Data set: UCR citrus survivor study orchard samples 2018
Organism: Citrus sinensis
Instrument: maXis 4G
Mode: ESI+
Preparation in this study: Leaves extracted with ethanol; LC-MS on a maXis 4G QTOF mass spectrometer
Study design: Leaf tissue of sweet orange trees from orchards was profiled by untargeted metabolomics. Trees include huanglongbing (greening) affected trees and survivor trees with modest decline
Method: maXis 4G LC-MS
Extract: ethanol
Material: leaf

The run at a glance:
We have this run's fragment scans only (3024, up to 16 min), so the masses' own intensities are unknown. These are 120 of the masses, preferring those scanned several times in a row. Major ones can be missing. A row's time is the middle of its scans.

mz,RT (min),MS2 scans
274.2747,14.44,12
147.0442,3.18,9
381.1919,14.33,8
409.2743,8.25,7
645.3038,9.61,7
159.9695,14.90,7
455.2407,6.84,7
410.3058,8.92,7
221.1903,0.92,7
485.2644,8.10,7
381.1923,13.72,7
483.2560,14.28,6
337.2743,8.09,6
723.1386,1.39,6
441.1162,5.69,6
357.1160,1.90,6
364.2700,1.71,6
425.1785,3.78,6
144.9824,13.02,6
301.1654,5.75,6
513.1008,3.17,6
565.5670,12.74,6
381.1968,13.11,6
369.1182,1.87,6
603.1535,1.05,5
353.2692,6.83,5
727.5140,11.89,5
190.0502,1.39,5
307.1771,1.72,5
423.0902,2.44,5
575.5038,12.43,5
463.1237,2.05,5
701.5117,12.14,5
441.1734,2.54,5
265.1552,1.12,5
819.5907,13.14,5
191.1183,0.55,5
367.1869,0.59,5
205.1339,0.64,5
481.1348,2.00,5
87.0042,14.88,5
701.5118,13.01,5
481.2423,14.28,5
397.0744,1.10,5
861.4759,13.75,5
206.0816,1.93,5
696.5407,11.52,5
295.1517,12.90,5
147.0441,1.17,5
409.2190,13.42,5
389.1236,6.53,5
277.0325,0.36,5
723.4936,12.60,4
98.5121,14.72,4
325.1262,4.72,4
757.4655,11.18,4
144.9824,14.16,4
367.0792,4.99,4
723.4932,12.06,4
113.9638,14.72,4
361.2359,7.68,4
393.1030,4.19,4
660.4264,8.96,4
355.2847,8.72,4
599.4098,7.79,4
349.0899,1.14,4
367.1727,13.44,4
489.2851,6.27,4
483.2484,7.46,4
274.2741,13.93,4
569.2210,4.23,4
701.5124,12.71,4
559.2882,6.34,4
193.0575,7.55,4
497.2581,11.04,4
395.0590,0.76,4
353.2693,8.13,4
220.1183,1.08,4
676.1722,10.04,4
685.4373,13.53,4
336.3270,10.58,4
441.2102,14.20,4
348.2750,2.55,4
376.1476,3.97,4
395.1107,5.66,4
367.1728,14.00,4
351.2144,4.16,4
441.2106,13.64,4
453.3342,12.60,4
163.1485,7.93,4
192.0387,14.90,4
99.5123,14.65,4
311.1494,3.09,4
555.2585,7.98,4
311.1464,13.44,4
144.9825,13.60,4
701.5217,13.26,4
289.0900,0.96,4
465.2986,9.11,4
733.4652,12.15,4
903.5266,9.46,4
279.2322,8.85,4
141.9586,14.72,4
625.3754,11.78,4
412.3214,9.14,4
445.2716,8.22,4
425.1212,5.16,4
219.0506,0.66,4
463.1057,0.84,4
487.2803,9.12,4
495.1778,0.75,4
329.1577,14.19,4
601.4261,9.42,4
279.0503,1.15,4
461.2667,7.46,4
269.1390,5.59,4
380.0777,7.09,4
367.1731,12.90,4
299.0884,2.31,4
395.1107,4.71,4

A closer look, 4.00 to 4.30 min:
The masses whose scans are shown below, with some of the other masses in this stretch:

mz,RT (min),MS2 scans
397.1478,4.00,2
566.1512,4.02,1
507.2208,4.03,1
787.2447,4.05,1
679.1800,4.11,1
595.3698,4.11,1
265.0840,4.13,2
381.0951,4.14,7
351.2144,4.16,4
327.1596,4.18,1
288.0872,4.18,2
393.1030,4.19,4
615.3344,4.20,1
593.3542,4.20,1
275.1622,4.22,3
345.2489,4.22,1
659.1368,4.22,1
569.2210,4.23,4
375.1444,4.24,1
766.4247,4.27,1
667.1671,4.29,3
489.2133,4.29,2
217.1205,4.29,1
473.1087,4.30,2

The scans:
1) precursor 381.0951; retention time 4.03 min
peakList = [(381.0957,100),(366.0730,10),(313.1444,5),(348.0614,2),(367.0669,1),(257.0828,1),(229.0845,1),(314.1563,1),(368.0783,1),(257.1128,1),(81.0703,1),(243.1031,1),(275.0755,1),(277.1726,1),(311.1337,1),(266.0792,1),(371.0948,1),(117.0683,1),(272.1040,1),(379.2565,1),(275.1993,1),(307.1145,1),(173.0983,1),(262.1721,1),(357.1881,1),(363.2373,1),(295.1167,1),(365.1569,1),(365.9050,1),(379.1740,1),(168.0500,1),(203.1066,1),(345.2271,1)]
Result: Ion C19H18NaO7+, likely [M+Na]+ of C19H18O7; structure open.

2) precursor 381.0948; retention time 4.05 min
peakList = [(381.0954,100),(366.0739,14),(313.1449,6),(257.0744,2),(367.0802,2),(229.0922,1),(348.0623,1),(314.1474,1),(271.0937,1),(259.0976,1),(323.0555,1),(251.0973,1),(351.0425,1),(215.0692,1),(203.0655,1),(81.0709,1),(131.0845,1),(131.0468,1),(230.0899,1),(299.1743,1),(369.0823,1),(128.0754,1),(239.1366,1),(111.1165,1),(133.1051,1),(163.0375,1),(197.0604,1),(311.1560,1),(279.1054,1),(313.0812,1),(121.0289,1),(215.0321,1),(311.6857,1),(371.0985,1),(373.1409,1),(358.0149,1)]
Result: Ion C19H18NaO7+, likely [M+Na]+ of C19H18O7; structure open.

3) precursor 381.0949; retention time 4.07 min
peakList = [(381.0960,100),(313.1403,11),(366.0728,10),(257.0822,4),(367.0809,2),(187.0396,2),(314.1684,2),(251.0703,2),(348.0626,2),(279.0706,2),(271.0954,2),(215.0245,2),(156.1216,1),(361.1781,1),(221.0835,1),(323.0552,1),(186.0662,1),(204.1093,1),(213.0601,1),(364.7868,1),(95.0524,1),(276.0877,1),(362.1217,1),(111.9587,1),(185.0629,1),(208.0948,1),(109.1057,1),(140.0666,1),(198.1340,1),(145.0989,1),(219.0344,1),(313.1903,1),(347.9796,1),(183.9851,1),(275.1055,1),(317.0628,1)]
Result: Ion C19H18NaO7+, likely [M+Na]+ of C19H18O7; structure open.

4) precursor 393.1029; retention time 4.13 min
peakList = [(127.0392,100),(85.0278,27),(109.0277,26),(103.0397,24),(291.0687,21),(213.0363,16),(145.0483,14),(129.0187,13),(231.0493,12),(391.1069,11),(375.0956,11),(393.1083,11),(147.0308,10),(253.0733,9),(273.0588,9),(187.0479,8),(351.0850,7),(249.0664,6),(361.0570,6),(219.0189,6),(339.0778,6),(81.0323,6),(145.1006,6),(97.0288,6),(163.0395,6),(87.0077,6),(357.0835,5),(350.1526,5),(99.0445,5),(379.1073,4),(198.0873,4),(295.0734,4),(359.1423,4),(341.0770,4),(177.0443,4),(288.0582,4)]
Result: The ion is C15H21O12+. (p = 0.93)

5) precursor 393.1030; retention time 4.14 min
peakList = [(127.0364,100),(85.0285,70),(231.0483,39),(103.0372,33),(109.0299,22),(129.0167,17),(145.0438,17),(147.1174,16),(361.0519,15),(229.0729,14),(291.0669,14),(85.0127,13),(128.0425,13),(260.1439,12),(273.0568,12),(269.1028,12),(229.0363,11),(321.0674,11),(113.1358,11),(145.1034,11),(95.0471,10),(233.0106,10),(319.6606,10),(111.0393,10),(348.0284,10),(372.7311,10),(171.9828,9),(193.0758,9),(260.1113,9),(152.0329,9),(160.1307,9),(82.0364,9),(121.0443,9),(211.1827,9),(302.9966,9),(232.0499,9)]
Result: The ion is C15H21O12+. A better scan would help confirm this. Some main peaks are unassigned, so the spectrum may be mixed.

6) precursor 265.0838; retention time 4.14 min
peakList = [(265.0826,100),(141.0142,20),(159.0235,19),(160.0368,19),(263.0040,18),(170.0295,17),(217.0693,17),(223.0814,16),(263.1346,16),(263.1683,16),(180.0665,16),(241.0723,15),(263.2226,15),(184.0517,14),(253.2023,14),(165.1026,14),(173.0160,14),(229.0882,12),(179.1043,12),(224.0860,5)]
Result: The ion is C15H14NaO3+. This ion alone may not settle the call. Some main peaks are unassigned, so the spectrum may be mixed.

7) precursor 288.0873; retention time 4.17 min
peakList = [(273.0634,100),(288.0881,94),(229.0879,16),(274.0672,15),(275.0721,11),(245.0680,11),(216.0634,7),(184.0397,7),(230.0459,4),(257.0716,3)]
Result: Ion C15H14NO5+, likely [M+H]+ of C15H13NO5; structure open. A better scan would help confirm this. (p = 0.73)

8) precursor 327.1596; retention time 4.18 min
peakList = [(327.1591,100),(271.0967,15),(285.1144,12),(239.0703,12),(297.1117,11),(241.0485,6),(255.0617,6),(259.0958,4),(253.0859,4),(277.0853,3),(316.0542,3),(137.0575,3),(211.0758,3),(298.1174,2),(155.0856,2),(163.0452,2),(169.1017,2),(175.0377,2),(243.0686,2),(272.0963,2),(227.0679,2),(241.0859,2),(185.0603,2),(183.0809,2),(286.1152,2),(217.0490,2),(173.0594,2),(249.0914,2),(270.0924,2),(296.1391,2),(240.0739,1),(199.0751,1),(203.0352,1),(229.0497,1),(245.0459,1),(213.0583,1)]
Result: Ion C20H23O4+, likely [M+H]+ of C20H22O4; structure open. (p = 0.96).
Possible structures for C20H22O4 [M+H]+ (probability):
Dentatin, C=CC(C)(C)c1c2c(c(OC)c3ccc(=O)oc13)C=CC(C)(C)O2: 0.29
C=CC(C)(C)c1c(OC)c2c(c3ccc(=O)oc13)OC(C)(C)C=C2: 0.17
something else: 0.54

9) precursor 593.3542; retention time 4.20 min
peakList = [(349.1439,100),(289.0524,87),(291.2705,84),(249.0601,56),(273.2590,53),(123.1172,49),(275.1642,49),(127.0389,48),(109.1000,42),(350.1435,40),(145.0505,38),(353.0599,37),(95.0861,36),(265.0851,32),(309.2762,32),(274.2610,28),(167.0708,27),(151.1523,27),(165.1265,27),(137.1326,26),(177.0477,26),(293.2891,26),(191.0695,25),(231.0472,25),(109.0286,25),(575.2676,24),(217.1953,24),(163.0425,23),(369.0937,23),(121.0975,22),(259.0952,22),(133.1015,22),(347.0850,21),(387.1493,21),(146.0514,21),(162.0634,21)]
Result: Best ion formula, uncertain: C29H53O12+. A better scan would help confirm this.

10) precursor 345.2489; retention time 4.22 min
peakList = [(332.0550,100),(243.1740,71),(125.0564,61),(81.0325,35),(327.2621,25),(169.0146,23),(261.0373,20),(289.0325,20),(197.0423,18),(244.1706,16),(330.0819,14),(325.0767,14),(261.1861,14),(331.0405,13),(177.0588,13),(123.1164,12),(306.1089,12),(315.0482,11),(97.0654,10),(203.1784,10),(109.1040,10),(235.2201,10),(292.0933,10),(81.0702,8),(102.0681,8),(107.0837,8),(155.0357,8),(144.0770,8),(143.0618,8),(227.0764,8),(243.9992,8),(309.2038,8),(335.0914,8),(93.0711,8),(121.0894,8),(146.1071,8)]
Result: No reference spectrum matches. No formula scored well. Low-mass fragments fit 144.0770 C5H10N3O2+, 123.1164 C9H15+, 81.0702 C6H9+.

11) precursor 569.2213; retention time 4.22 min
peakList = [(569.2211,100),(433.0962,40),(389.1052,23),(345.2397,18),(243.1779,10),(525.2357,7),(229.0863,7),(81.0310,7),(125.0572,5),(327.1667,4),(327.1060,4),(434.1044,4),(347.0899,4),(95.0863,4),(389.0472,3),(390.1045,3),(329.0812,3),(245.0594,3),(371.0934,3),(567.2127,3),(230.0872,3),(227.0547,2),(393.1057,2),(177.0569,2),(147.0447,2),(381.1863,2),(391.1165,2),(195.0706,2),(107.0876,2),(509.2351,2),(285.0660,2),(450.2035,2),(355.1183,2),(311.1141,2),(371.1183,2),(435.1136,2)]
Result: Best ion formula, uncertain: C25H38NaO13+. (p = 0.83)

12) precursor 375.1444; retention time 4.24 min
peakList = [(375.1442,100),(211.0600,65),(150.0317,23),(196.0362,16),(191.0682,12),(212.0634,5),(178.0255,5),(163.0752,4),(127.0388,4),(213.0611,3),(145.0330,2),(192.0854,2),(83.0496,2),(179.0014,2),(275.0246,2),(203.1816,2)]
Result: Ion C20H23O7+, likely [M+H]+ of C20H22O7; structure open. (p = 0.95)

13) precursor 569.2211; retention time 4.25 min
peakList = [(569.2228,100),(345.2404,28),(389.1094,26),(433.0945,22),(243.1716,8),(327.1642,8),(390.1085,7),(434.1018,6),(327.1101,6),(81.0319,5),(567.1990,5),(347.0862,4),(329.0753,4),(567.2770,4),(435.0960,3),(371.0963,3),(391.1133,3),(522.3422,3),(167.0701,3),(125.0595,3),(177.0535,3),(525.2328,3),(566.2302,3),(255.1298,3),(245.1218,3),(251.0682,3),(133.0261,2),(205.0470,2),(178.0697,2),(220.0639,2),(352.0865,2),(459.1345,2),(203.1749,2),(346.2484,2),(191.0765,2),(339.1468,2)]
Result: Best ion formula, uncertain: C25H38NaO13+. A better scan would help confirm this. (p = 0.81)

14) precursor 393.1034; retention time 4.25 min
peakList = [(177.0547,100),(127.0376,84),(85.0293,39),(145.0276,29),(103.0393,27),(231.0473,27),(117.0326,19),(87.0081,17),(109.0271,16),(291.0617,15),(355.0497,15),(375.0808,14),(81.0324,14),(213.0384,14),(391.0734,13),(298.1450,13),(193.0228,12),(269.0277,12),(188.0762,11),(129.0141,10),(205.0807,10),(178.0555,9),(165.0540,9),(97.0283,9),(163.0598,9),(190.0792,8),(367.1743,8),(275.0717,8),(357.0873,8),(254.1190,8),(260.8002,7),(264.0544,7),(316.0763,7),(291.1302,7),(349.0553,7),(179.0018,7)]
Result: Best ion formula, uncertain: C15H21O12+.

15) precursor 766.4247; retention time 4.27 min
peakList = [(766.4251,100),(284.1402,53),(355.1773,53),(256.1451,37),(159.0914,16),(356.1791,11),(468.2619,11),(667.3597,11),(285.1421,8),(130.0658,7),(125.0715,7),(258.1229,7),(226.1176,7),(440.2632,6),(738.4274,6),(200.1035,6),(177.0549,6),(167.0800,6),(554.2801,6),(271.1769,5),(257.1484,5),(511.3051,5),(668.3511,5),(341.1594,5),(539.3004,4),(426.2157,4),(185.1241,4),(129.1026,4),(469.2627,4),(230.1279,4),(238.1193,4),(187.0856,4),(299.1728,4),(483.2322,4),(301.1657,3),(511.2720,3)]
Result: Ion C38H56N9O8+, likely [M+H]+ of C38H55N9O8; structure open. (p = 0.95)

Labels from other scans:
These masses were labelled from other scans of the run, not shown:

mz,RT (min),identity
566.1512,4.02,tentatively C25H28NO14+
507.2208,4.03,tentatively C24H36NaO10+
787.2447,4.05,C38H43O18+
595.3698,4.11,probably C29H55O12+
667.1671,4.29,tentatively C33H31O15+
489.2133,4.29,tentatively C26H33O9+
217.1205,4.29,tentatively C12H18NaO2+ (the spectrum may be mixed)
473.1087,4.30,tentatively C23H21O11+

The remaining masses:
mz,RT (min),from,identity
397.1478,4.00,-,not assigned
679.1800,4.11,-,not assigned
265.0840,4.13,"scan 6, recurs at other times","probably C15H14NaO3+ (the spectrum may be mixed) (perhaps background, or a peak's tail)"
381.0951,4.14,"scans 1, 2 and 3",probably C19H18O7 [M+Na]+
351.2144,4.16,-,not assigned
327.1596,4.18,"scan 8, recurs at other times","probably C20H22O4 [M+H]+ (perhaps background, or a peak's tail)"
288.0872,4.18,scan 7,probably C15H13NO5 [M+H]+
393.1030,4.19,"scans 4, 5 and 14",C15H21O12+
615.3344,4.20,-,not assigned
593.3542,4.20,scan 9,tentatively C29H53O12+
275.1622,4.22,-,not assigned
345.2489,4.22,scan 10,not assigned
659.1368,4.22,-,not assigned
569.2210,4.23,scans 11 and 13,tentatively C25H38NaO13+
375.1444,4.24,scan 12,probably C20H22O7 [M+H]+
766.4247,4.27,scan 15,probably C38H55N9O8 [M+H]+